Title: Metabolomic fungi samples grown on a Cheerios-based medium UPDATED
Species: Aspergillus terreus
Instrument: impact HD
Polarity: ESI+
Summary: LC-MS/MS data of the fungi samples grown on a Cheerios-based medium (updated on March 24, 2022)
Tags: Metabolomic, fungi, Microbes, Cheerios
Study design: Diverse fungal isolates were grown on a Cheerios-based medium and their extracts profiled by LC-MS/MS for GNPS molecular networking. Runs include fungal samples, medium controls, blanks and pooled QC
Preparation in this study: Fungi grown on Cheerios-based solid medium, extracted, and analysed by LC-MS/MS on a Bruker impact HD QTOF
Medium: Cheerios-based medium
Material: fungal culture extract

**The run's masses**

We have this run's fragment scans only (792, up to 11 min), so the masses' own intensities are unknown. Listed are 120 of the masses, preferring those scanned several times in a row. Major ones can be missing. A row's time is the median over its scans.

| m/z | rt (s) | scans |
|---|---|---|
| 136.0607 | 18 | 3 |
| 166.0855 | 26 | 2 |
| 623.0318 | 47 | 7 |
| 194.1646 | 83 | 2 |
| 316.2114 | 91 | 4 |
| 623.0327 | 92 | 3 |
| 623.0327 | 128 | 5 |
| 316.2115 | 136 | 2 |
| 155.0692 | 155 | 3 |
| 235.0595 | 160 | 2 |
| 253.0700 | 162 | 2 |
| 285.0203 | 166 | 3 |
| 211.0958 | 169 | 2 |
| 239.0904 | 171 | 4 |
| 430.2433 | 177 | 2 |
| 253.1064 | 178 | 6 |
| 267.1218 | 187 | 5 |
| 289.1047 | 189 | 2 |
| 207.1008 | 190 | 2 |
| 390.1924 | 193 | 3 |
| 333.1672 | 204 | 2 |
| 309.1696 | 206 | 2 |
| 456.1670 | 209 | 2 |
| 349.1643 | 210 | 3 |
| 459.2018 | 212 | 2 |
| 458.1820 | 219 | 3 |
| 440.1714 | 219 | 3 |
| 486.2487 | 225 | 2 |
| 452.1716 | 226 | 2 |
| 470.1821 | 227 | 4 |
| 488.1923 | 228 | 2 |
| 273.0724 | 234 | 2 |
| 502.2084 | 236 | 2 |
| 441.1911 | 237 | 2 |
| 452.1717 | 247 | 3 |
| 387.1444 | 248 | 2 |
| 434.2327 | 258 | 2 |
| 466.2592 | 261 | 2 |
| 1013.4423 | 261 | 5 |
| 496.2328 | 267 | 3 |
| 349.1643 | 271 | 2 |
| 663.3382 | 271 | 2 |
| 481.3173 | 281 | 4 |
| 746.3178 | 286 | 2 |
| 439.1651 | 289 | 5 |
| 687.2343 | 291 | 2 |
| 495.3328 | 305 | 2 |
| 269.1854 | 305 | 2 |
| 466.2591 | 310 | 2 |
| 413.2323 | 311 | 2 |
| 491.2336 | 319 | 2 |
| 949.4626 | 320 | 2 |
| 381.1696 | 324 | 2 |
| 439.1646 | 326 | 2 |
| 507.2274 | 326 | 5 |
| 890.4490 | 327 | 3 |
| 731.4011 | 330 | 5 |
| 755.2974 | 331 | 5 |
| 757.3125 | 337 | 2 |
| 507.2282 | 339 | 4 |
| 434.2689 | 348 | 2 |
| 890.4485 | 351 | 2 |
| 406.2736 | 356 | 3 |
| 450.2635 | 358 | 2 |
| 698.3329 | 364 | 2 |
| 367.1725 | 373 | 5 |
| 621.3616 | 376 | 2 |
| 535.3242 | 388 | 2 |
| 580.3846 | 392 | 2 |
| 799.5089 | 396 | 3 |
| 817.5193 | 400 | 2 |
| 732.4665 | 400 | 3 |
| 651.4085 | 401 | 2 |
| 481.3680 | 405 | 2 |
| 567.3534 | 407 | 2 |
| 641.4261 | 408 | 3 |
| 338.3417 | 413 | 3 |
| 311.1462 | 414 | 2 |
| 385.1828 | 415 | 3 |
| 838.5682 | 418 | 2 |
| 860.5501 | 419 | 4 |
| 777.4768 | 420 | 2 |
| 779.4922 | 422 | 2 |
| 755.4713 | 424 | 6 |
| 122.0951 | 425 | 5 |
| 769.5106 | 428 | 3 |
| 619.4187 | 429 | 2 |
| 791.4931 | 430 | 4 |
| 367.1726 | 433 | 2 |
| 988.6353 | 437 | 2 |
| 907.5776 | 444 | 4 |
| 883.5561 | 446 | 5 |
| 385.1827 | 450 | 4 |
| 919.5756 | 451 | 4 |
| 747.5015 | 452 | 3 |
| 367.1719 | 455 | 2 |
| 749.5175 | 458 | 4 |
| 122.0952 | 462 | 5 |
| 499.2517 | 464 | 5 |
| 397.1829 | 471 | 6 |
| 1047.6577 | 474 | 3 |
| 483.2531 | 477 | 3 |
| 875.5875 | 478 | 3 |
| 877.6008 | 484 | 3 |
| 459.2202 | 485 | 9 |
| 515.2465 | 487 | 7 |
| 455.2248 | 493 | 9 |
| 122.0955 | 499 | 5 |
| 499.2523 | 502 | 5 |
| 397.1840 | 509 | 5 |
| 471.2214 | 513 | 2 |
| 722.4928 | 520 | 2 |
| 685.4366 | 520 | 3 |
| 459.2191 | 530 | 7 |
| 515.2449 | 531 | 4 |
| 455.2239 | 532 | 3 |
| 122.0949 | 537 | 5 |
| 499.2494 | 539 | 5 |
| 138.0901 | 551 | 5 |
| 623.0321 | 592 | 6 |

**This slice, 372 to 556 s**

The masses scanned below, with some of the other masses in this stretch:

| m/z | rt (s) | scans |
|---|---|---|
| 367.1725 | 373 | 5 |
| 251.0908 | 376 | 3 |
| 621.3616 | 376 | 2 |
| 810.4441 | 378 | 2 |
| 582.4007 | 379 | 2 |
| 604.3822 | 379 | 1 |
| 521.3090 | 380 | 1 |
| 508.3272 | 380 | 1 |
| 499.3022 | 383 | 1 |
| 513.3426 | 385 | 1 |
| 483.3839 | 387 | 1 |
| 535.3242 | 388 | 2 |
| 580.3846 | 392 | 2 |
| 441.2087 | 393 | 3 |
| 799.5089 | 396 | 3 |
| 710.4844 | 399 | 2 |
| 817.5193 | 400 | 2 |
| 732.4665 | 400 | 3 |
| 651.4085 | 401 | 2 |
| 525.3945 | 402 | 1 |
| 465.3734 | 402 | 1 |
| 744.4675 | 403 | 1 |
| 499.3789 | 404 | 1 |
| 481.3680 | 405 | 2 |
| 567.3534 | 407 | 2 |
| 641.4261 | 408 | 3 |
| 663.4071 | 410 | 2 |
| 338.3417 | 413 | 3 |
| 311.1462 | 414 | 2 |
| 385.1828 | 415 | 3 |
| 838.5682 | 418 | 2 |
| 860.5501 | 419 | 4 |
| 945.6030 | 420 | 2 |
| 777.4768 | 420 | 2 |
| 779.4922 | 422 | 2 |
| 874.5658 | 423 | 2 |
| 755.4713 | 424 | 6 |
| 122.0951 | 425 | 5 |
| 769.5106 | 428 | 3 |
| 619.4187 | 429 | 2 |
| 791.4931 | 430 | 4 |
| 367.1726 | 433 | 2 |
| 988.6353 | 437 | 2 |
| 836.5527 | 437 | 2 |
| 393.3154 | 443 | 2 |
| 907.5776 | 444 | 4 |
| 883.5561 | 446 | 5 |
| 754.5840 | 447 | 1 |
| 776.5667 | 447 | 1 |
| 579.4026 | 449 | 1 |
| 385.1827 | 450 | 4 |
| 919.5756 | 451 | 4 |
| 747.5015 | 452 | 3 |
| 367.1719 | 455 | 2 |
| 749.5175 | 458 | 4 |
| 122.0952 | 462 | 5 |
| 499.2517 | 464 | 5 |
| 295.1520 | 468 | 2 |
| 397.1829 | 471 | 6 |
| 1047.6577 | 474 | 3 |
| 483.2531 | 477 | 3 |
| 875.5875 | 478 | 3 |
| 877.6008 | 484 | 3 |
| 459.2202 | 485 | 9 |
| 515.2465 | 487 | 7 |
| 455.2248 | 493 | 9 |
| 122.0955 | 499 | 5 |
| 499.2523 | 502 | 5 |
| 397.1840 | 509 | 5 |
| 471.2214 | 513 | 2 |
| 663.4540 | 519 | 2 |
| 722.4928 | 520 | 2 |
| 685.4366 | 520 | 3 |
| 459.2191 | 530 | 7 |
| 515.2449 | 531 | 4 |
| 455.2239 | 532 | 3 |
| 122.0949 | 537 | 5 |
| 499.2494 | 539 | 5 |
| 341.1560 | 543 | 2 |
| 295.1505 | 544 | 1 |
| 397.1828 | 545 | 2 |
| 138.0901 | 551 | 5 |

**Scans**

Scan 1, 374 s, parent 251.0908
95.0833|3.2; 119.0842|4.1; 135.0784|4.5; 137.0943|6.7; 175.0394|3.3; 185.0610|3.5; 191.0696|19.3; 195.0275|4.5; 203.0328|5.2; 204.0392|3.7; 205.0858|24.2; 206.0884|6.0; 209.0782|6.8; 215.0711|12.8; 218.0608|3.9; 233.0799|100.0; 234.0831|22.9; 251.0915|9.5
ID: Composition C13H15O5+; not identified further.
Fragment ions: 251.0915 = C13H15O5+ (precursor); 233.0799 = C13H13O4+ loss of H2O; 205.0858 = C12H13O3+ loss of CH2O2; 203.0328 = C11H7O4+; 195.0275 = C9H7O5+ loss of C4H8; 191.0696 = C11H11O3+ loss of C2H4O2; 137.0943 = C9H13O+; 119.0842 = C9H11+

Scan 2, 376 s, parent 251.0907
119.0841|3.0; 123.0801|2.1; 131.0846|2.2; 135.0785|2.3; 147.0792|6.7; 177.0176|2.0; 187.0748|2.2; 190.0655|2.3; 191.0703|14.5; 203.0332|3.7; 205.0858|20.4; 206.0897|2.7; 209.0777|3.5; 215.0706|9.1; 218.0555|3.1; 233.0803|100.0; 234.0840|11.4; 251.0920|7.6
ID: Composition C13H15O5+; not identified further. Likely class: Benzopyrans.
Fragment ions: 251.0920 = C13H15O5+ (precursor); 233.0803 = C13H13O4+ loss of H2O; 215.0706 = C13H11O3+ loss of 2 H2O; 205.0858 = C12H13O3+ loss of CH2O2; 191.0703 = C11H11O3+ loss of C2H4O2; 147.0792 = C10H11O+

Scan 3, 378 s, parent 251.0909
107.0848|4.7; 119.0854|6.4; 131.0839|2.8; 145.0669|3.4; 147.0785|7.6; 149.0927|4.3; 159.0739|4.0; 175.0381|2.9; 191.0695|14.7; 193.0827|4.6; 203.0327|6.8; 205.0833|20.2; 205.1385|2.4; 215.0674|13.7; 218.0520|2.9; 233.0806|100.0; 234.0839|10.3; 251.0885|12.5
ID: Level 2: Citrinin | C13H14O5 | [M+H]+ | CC1=C2C(=COC(C)C2C)C(O)=C(C(=O)O)C1=O The isomer CC1=c2c(C)c(O)c(C(=O)O)c(O)c2=COC1C fits about as well.
Fragment ions: 251.0885 = C13H15O5+ (precursor); 233.0806 = C13H13O4+ loss of H2O; 203.0327 = C11H7O4+; 191.0695 = C11H11O3+ loss of C2H4O2; 131.0839 = C10H11+; 119.0854 = C9H11+; 107.0848 = C8H11+

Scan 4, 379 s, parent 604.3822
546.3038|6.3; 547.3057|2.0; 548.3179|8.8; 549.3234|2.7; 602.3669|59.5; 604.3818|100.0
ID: Mass differences fit C4H8 to 548.3179. Formula candidates: C32H55NNaO8+, score 0.11. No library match.

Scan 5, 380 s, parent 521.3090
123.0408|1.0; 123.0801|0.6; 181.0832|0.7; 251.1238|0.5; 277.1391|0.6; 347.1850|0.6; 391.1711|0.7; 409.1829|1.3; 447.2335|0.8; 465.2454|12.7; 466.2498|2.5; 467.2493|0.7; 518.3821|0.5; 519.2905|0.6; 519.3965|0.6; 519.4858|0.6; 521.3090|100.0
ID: Ion C27H46NaO8+, likely [M+Na]+ of C27H46O8; structure open.
Fragment ions: 521.3090 = C27H46NaO8+ (precursor); 465.2454 = C23H38NaO8+ loss of C4H8; 447.2335 = C23H36NaO7+ loss of C4H10O; 409.1829 = C19H30NaO8+; 391.1711 = C19H28NaO7+; 277.1391 = C14H22NaO4+; 251.1238 = C12H20NaO4+; 181.0832 = C8H14NaO3+; 123.0801 = C8H11O+; 123.0408 = C5H8NaO2+

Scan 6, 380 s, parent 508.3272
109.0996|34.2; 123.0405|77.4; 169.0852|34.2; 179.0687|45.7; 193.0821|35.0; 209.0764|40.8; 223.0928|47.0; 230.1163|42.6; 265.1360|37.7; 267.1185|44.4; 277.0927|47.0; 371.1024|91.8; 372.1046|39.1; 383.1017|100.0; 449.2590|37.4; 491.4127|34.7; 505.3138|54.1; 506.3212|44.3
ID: Best ion formula, uncertain: C28H46NO7+. A better scan would help confirm this.

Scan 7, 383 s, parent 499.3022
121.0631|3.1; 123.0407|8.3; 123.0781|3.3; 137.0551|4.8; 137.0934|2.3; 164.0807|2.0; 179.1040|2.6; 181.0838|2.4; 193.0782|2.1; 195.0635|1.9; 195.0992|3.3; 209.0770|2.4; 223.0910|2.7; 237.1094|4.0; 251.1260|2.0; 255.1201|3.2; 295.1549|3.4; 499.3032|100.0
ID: Best ion formula, uncertain: C28H44NaO6+. A better scan would help confirm this.
Fragment ions: 499.3032 = C28H44NaO6+ (precursor); 295.1549 = C16H23O5+; 209.0770 = C9H14NaO4+; 195.0992 = C9H16NaO3+; 179.1040 = C9H16NaO2+; 137.0934 = C7H14NaO+; 123.0781 = C6H12NaO+; 123.0407 = C5H8NaO2+

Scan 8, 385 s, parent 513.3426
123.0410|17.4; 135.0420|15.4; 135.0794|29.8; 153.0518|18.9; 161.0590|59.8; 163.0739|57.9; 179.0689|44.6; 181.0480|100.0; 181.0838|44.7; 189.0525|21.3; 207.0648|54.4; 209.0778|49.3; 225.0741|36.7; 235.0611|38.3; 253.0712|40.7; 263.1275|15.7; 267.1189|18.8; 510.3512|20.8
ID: Ion C28H49O8+, likely [M+H]+ of C28H48O8; structure open. A better scan would help confirm this.
Fragment ions: 263.1275 = C15H19O4+; 253.0712 = C12H13O6+; 225.0741 = C11H13O5+; 207.0648 = C11H11O4+; 189.0525 = C11H9O3+; 181.0838 = C10H13O3+; 181.0480 = C9H9O4+; 179.0689 = C10H11O3+; 163.0739 = C10H11O2+; 161.0590 = C10H9O2+; 135.0794 = C9H11O+

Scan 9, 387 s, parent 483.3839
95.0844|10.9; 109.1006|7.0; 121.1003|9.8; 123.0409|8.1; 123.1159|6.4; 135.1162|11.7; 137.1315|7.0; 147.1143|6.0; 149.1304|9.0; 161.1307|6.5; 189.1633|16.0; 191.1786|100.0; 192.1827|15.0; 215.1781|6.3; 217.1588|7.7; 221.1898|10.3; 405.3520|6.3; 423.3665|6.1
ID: Ion C32H51O3+, likely [M+H]+ of C32H50O3; structure open.
Fragment ions: 405.3520 = C30H45+ loss of C2H6O3; 221.1898 = C15H25O+; 217.1588 = C15H21O+; 215.1781 = C16H23+; 191.1786 = C14H23+; 189.1633 = C14H21+; 161.1307 = C12H17+; 137.1315 = C10H17+; 135.1162 = C10H15+; 123.1159 = C9H15+; 121.1003 = C9H13+; 109.1006 = C8H13+; 95.0844 = C7H11+

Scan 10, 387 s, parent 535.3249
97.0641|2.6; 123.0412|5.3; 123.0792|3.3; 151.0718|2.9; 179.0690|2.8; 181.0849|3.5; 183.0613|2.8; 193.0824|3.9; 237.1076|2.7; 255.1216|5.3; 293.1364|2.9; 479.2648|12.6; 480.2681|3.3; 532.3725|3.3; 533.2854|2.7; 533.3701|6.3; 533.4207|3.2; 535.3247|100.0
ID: Elutes with scan 8, and the two masses fit one molecule, C28H48O8, as [M+H]+ there and [M+Na]+ here. So this ion is probably C28H48NaO8+.
Fragment ions: 535.3247 = C28H48NaO8+ (precursor); 255.1216 = C13H19O5+; 237.1076 = C11H18NaO4+; 193.0824 = C9H14NaO3+; 183.0613 = C7H12NaO4+; 181.0849 = C10H13O3+; 179.0690 = C10H11O3+; 151.0718 = C7H12NaO2+; 123.0792 = C8H11O+; 123.0412 = C5H8NaO2+; 97.0641 = C6H9O+

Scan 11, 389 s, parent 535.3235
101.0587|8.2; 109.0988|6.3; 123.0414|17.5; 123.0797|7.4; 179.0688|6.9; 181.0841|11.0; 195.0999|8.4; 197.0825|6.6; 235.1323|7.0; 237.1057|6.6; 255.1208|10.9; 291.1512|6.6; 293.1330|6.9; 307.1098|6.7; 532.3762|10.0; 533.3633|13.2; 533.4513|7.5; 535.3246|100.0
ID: Elutes with scan 8, and together they fit one molecule, C28H48O8, as [M+H]+ there and [M+Na]+ here. The ion is then C28H48NaO8+.
Fragment ions: 535.3246 = C28H48NaO8+ (precursor); 235.1323 = C14H19O3+; 179.0688 = C10H11O3+; 123.0797 = C8H11O+; 123.0414 = C5H8NaO2+; 101.0587 = C5H9O2+

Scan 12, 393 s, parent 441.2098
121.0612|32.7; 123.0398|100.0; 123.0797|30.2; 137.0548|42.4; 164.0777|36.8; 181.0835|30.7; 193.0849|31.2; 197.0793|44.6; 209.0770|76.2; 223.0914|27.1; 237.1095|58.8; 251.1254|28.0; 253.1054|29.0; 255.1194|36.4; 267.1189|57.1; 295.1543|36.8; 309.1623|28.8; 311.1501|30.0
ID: Ion C20H34NaO9+, likely [M+Na]+ of C20H34O9; structure open. A better scan would help confirm this.
Fragment ions: 311.1501 = C16H23O6+; 295.1543 = C16H23O5+; 267.1189 = C12H20NaO5+; 255.1194 = C11H20NaO5+; 223.0914 = C10H16NaO4+; 209.0770 = C9H14NaO4+; 197.0793 = C10H13O4+; 193.0849 = C11H13O3+; 181.0835 = C8H14NaO3+; 123.0797 = C8H11O+; 121.0612 = C6H10NaO+

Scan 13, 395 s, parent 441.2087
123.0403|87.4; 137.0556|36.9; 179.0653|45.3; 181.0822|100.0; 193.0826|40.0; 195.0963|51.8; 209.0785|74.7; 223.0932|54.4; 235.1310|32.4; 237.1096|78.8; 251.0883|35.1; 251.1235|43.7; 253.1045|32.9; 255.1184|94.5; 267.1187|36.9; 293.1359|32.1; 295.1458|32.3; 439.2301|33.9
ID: Ion C20H34NaO9+, likely [M+Na]+ of C20H34O9; structure open. A better scan would help confirm this.
Fragment ions: 293.1359 = C14H22NaO5+; 267.1187 = C12H20NaO5+; 255.1184 = C11H20NaO5+; 251.1235 = C12H20NaO4+; 251.0883 = C11H16NaO5+; 223.0932 = C10H16NaO4+; 193.0826 = C9H14NaO3+; 181.0822 = C8H14NaO3+; 137.0556 = C6H10NaO2+; 123.0403 = C5H8NaO2+

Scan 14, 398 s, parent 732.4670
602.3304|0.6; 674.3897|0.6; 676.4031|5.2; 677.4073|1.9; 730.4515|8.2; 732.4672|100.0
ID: Mass differences fit C4H8 to 676.4031. Formula candidates: C41H66NO10+, score 0.18. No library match.

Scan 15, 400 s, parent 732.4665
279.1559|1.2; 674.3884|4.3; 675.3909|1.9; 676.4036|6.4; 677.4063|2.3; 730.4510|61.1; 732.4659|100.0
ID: Mass differences fit C4H8 to 676.4036. Formula candidates: C41H66NO10+, score 0.18. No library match.

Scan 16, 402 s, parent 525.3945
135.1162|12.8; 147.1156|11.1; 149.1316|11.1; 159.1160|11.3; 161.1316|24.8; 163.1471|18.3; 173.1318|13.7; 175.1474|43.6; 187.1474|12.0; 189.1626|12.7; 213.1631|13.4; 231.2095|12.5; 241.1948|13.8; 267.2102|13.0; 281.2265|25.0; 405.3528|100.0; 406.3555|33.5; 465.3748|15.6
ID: Best ion formula, uncertain: C34H53O4+.
Fragment ions: 405.3528 = C30H45+; 281.2265 = C21H29+; 267.2102 = C20H27+; 241.1948 = C18H25+; 231.2095 = C17H27+; 213.1631 = C16H21+; 189.1626 = C14H21+; 187.1474 = C14H19+; 175.1474 = C13H19+; 173.1318 = C13H17+; 163.1471 = C12H19+; 161.1316 = C12H17+; 159.1160 = C12H15+; 149.1316 = C11H17+; 147.1156 = C11H15+; 135.1162 = C10H15+

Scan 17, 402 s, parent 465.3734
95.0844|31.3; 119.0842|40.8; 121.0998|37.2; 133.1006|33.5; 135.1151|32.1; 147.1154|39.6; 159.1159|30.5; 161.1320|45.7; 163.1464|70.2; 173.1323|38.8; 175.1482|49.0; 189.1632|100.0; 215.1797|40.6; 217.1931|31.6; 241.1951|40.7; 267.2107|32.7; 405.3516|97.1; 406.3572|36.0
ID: Composition C32H49O2+; not identified further.
Fragment ions: 405.3516 = C30H45+ loss of C2H4O2; 267.2107 = C20H27+; 241.1951 = C18H25+; 217.1931 = C16H25+; 215.1797 = C16H23+; 189.1632 = C14H21+; 175.1482 = C13H19+; 173.1323 = C13H17+; 163.1464 = C12H19+; 161.1320 = C12H17+; 159.1159 = C12H15+; 147.1154 = C11H15+; 135.1151 = C10H15+; 133.1006 = C10H13+; 121.0998 = C9H13+; 119.0842 = C9H11+; 95.0844 = C7H11+

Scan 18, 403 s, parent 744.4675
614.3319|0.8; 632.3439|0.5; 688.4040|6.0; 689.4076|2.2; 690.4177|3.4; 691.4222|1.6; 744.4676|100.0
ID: Mass differences fit C4H8 to 688.4040. Formula candidates: C42H66NO10+, score 0.16. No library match.

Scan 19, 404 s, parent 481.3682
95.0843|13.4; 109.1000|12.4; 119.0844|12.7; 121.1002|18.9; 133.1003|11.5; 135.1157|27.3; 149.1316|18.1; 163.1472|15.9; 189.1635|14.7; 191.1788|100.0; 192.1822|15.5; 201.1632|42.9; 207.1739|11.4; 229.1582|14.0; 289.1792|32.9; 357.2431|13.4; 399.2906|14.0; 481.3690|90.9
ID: Composition C32H49O3+; not identified further. Likely class: Prenol lipids.
Fragment ions: 481.3690 = C32H49O3+ (precursor); 399.2906 = C26H39O3+ loss of C6H10; 357.2431 = C23H33O3+; 289.1792 = C18H25O3+; 229.1582 = C16H21O+; 207.1739 = C14H23O+; 201.1632 = C15H21+; 191.1788 = C14H23+; 189.1635 = C14H21+; 163.1472 = C12H19+; 149.1316 = C11H17+; 135.1157 = C10H15+; 133.1003 = C10H13+; 121.1002 = C9H13+; 119.0844 = C9H11+; 109.1000 = C8H13+; 95.0843 = C7H11+

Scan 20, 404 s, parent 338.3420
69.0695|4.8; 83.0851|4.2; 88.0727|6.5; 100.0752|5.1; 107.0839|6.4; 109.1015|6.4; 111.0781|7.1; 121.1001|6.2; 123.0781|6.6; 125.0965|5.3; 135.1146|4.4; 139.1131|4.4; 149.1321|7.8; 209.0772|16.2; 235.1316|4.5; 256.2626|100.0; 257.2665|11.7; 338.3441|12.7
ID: Ion C22H44NO+, likely [M+H]+ of C22H43NO; structure open.
Fragment ions: 338.3441 = C22H44NO+ (precursor); 256.2626 = C16H34NO+ loss of C6H10; 149.1321 = C11H17+; 125.0965 = C8H13O+; 121.1001 = C9H13+; 109.1015 = C8H13+; 107.0839 = C8H11+; 100.0752 = C5H10NO+; 83.0851 = C6H11+; 69.0695 = C5H9+

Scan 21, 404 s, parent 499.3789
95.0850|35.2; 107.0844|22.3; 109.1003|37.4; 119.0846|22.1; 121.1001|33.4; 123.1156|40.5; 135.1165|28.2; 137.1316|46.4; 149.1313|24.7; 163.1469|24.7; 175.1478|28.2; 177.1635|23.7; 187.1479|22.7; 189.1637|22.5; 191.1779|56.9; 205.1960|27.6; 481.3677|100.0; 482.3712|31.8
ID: Composition C32H51O4+; not identified further.
Fragment ions: 481.3677 = C32H49O3+ loss of H2O; 191.1779 = C14H23+; 189.1637 = C14H21+; 187.1479 = C14H19+; 177.1635 = C13H21+; 175.1478 = C13H19+; 163.1469 = C12H19+; 149.1313 = C11H17+; 137.1316 = C10H17+; 135.1165 = C10H15+; 123.1156 = C9H15+; 121.1001 = C9H13+; 119.0846 = C9H11+; 109.1003 = C8H13+; 107.0844 = C8H11+; 95.0850 = C7H11+

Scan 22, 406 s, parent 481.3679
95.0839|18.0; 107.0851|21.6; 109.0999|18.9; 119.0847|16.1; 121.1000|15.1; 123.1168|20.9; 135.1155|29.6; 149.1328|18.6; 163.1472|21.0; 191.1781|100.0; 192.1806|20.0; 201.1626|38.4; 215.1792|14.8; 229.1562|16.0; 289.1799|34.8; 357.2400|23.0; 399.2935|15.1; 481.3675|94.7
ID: Composition C32H49O3+; not identified further.
Fragment ions: 481.3675 = C32H49O3+ (precursor); 357.2400 = C23H33O3+; 289.1799 = C18H25O3+; 229.1562 = C16H21O+; 215.1792 = C16H23+; 201.1626 = C15H21+; 191.1781 = C14H23+; 163.1472 = C12H19+; 149.1328 = C11H17+; 135.1155 = C10H15+; 123.1168 = C9H15+; 121.1000 = C9H13+; 119.0847 = C9H11+; 109.0999 = C8H13+; 107.0851 = C8H11+; 95.0839 = C7H11+

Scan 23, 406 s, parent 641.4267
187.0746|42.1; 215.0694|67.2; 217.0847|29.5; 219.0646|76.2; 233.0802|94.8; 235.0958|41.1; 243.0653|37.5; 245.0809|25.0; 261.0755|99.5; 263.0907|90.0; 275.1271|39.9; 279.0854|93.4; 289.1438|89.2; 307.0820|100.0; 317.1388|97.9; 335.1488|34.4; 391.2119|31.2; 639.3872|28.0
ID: Ion C35H61O10+, likely [M+H]+ of C35H60O10; structure open. This ion alone may not settle the call.
Fragment ions: 335.1488 = C18H23O6+; 317.1388 = C18H21O5+; 307.0820 = C15H15O7+; 289.1438 = C17H21O4+; 279.0854 = C14H15O6+; 275.1271 = C16H19O4+; 263.0907 = C14H15O5+; 261.0755 = C14H13O5+; 245.0809 = C14H13O4+; 243.0653 = C14H11O4+; 235.0958 = C13H15O4+; 233.0802 = C13H13O4+; 219.0646 = C12H11O4+; 217.0847 = C13H13O3+; 215.0694 = C13H11O3+; 187.0746 = C12H11O2+

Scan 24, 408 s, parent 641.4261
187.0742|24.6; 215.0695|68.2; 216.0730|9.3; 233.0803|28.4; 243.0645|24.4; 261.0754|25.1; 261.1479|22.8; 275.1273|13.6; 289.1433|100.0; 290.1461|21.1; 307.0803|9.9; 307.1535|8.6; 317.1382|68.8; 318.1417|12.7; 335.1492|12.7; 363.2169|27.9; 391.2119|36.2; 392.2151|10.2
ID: Ion C35H61O10+, likely [M+H]+ of C35H60O10; structure open. This ion alone may not settle the call.
Fragment ions: 363.2169 = C21H31O5+; 335.1492 = C18H23O6+; 317.1382 = C18H21O5+; 307.1535 = C17H23O5+; 307.0803 = C15H15O7+; 289.1433 = C17H21O4+; 275.1273 = C16H19O4+; 261.1479 = C16H21O3+; 261.0754 = C14H13O5+; 243.0645 = C14H11O4+; 233.0803 = C13H13O4+; 215.0695 = C13H11O3+; 187.0742 = C12H11O2+

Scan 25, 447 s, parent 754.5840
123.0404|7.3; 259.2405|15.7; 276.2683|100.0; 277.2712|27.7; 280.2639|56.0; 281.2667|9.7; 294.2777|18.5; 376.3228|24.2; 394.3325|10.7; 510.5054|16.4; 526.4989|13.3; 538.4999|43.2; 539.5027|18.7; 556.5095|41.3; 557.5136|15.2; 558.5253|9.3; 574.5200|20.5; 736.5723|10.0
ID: Ion C43H80NO9+, likely [M+H]+ of C43H79NO9; structure open.
Fragment ions: 736.5723 = C43H78NO8+ loss of H2O; 574.5200 = C37H68NO3+; 558.5253 = C37H68NO2+; 556.5095 = C37H66NO2+; 526.4989 = C36H64NO+; 394.3325 = C24H44NO3+; 294.2777 = C19H36NO+; 280.2639 = C18H34NO+; 276.2683 = C19H34N+; 259.2405 = C19H31+

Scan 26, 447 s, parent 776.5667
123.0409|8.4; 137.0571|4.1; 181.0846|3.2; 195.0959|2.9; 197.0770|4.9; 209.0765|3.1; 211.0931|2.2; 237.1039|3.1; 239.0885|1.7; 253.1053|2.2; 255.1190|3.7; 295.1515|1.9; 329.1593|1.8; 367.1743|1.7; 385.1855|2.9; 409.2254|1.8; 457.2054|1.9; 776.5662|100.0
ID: Appears at about the same time as scan 25, and together they fit one molecule, C43H79NO9, as [M+H]+ there and [M+Na]+ here. Likely the lipid HexCer 37:3;O3 (C43H79NO9, [M+Na]+). This ion alone may not settle the call.
Fragment ions: 776.5662 = C43H79NNaO9+ (precursor); 385.1855 = C19H29O8+; 367.1743 = C19H27O7+; 329.1593 = C16H25O7+; 255.1190 = C11H20NaO5+; 239.0885 = C10H16NaO5+; 211.0931 = C9H16NaO4+; 209.0765 = C9H14NaO4+; 197.0770 = C8H14NaO4+; 181.0846 = C10H13O3+; 137.0571 = C6H10NaO2+; 123.0409 = C5H8NaO2+

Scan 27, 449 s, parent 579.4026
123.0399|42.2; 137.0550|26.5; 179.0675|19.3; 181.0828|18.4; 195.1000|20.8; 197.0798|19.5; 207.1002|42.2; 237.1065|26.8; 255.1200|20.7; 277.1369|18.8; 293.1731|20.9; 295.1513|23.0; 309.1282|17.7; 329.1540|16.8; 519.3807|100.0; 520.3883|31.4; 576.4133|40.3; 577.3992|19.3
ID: Mass differences fit C2H4O2 to 519.3807. No confident formula. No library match.

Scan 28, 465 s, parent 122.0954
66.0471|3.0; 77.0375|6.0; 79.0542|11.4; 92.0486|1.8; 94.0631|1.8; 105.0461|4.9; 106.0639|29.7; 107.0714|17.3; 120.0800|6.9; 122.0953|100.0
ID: Composition C8H12N+; not identified further.
Fragment ions: 122.0953 = C8H12N+ (precursor); 107.0714 = C7H9N+•; 106.0639 = C7H8N+ loss of CH4; 92.0486 = C6H6N+ loss of C2H6; 79.0542 = C6H7+ loss of C2H5N; 77.0375 = C6H5+ loss of C2H7N

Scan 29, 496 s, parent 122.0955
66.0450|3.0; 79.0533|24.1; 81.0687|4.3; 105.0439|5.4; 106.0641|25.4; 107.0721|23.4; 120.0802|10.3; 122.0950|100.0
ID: Level 3: related to the [M+H]+ ion of 3,5-Dimethylpyridine, Cc1cncc(C)c1, with +CH2 (+14.0157 Da). That gives C8H11N ([M+H]+). Most simply one more CH2 (methylated form or homolog), position undetermined. The formula is firmer than the structure.
Fragment ions: 122.0950 = C8H12N+ (precursor); 107.0721 = C7H9N+•; 106.0641 = C7H8N+ loss of CH4; 81.0687 = C6H9+ loss of C2H3N; 79.0533 = C6H7+ loss of C2H5N

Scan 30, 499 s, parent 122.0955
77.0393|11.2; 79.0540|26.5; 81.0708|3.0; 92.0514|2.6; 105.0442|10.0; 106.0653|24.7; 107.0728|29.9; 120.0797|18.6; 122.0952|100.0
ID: Composition C8H12N+; not identified further.
Fragment ions: 122.0952 = C8H12N+ (precursor); 107.0728 = C7H9N+•; 106.0653 = C7H8N+ loss of CH4; 81.0708 = C6H9+ loss of C2H3N; 79.0540 = C6H7+ loss of C2H5N; 77.0393 = C6H5+ loss of C2H7N

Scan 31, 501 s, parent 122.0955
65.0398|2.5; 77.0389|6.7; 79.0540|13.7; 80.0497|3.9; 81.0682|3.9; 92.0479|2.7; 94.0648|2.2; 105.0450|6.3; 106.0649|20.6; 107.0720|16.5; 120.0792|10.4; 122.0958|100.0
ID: Composition C8H12N+; not identified further.
Fragment ions: 122.0958 = C8H12N+ (precursor); 107.0720 = C7H9N+•; 106.0649 = C7H8N+ loss of CH4; 94.0648 = C6H8N+ loss of C2H4; 92.0479 = C6H6N+ loss of C2H6; 80.0497 = C5H6N+ loss of C3H6; 79.0540 = C6H7+ loss of C2H5N; 77.0389 = C6H5+ loss of C2H7N

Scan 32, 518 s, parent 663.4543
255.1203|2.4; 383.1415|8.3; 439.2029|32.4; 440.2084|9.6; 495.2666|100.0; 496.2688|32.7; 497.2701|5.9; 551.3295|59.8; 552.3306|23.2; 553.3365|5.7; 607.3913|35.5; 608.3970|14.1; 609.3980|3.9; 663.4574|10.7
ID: C42H63O4P, seen as [M+H]+. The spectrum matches Tris(2,4-di-tert-butylphenyl)phosphate, CC(C)(C)c1ccc(OP(=O)(Oc2ccc(C(C)(C)C)cc2C(C)(C)C)Oc2ccc(C(C)(C)C)cc2C(C)(C)C)c(C(C)(C)C)c1 (MSI level 2).
Fragment ions: 663.4574 = C42H64O4P+ (precursor); 607.3913 = C38H56O4P+ loss of C4H8; 551.3295 = C34H48O4P+; 495.2666 = C30H40O4P+; 439.2029 = C26H32O4P+; 383.1415 = C22H24O4P+

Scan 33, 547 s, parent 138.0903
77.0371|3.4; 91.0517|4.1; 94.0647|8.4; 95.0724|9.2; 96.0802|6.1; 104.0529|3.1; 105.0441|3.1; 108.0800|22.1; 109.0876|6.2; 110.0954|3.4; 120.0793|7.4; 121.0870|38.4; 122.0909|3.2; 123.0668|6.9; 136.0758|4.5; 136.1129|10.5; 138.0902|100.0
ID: Ion C8H12NO+, likely [M+H]+ of C8H11NO; structure open.
Fragment ions: 138.0902 = C8H12NO+ (precursor); 123.0668 = C7H9NO+•; 121.0870 = C8H11N+•; 120.0793 = C8H10N+ loss of H2O; 110.0954 = C7H12N+ loss of CO; 108.0800 = C7H10N+ loss of CH2O; 96.0802 = C6H10N+ loss of C2H2O; 94.0647 = C6H8N+ loss of C2H4O; 77.0371 = C6H5+ loss of C2H7NO

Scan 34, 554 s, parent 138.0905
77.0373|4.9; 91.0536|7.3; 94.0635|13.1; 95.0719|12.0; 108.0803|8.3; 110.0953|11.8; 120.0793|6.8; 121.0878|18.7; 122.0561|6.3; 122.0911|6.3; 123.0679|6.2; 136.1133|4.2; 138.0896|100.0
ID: Ion C8H12NO+, likely [M+H]+ of C8H11NO; structure open.
Fragment ions: 138.0896 = C8H12NO+ (precursor); 123.0679 = C7H9NO+•; 121.0878 = C8H11N+•; 120.0793 = C8H10N+ loss of H2O; 110.0953 = C7H12N+ loss of CO; 108.0803 = C7H10N+ loss of CH2O; 94.0635 = C6H8N+ loss of C2H4O; 91.0536 = C7H7+ loss of CH5NO; 77.0373 = C6H5+ loss of C2H7NO

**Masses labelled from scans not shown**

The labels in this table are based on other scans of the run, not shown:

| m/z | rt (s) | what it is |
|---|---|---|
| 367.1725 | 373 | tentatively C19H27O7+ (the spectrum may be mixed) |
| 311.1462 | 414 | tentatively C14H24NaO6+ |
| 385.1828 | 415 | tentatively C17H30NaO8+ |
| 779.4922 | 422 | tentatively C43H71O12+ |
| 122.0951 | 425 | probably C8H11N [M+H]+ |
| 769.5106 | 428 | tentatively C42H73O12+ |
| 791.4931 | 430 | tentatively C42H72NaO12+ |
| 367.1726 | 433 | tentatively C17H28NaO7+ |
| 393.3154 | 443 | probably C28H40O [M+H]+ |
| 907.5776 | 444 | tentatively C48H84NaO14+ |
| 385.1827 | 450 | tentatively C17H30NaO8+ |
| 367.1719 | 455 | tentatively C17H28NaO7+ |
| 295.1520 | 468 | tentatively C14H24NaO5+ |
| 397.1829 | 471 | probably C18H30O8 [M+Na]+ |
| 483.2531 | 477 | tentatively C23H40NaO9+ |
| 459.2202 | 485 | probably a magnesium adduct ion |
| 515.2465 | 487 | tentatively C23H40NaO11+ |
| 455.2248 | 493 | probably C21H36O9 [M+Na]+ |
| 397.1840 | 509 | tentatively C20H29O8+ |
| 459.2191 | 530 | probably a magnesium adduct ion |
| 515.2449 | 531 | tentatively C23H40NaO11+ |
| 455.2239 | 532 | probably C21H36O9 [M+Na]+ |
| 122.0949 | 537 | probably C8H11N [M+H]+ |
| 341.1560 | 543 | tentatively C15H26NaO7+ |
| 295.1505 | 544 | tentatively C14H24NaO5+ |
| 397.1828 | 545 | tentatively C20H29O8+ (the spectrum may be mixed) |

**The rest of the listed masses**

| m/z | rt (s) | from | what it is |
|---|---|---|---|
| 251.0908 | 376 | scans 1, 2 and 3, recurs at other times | putatively Citrinin or an isomer, C13H14O5 [M+H]+ (perhaps background, or a peak's tail) |
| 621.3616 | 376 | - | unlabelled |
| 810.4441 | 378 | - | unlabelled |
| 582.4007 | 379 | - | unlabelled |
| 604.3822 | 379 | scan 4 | unlabelled |
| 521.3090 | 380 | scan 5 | probably C27H46O8 [M+Na]+ |
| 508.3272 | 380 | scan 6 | tentatively C28H46NO7+ |
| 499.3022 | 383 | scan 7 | tentatively C28H44NaO6+ |
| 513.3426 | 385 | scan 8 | probably C28H48O8 [M+H]+ |
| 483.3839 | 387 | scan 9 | probably C32H50O3 [M+H]+ |
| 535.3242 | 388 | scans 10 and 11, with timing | probably [M+Na]+ of the molecule that gives 513.3426 (C28H48O8) |
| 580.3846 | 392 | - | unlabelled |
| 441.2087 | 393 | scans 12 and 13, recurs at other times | probably C20H34O9 [M+Na]+ (perhaps background, or a peak's tail) |
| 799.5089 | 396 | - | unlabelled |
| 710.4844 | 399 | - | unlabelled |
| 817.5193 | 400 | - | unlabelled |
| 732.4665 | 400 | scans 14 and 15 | unlabelled |
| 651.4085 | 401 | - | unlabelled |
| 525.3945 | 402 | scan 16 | tentatively C34H53O4+ |
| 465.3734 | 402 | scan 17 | C32H49O2+ |
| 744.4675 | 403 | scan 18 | unlabelled |
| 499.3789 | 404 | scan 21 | C32H51O4+ |
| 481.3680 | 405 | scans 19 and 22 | C32H49O3+ |
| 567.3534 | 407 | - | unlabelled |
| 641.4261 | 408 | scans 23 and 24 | probably C35H60O10 [M+H]+ |
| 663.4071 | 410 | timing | probably [M+Na]+ of the molecule that gives 641.4261 (C35H60O10) |
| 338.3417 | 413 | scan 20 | probably C22H43NO [M+H]+ |
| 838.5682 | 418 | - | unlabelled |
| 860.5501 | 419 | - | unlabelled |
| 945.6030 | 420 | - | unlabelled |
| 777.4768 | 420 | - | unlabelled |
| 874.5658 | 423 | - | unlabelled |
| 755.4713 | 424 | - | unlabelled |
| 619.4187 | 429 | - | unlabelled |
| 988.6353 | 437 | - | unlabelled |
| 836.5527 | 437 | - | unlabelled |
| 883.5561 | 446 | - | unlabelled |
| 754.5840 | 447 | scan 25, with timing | probably [M+H]+ of the molecule that gives 776.5667 (likely HexCer 37:3;O3) |
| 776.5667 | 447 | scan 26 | likely HexCer 37:3;O3, C43H79NO9 [M+Na]+ |
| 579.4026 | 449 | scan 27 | unlabelled |
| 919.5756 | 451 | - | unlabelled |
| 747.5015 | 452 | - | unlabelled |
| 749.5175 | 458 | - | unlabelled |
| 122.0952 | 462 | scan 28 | C8H12N+ |
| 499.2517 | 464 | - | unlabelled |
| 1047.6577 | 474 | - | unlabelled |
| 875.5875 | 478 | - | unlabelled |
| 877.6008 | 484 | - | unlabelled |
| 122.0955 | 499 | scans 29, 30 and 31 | probably C8H11N [M+H]+ |
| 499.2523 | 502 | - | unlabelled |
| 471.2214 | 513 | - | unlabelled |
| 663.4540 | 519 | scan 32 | putatively Tris(2,4-di-tert-butylphenyl)phosphate, C42H63O4P [M+H]+, usually a lab contaminant |
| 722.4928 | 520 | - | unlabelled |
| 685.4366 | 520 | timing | probably [M+Na]+ of the molecule that gives 663.4540 (putatively Tris(2,4-di-tert-butylphenyl)phosphate), usually a lab contaminant |
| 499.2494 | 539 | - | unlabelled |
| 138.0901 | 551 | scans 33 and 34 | probably C8H11NO [M+H]+ |

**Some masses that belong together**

- At 385 s, 2 masses probably come from one molecule, C28H48O8: 513.3426 [M+H]+ and 535.3242 [M+Na]+.
- At 408 s, 2 masses probably come from one molecule, C35H60O10: 641.4261 [M+H]+ and 663.4071 [M+Na]+.
- At 447 s, 2 masses probably come from one molecule, likely HexCer 37:3;O3 (C43H79NO9): 776.5667 [M+Na]+ and 754.5840 [M+H]+.
- At 519 s, 2 masses probably come from one molecule, putatively Tris(2,4-di-tert-butylphenyl)phosphate (C42H63O4P), usually a lab contaminant: 663.4540 [M+H]+ and 685.4366 [M+Na]+.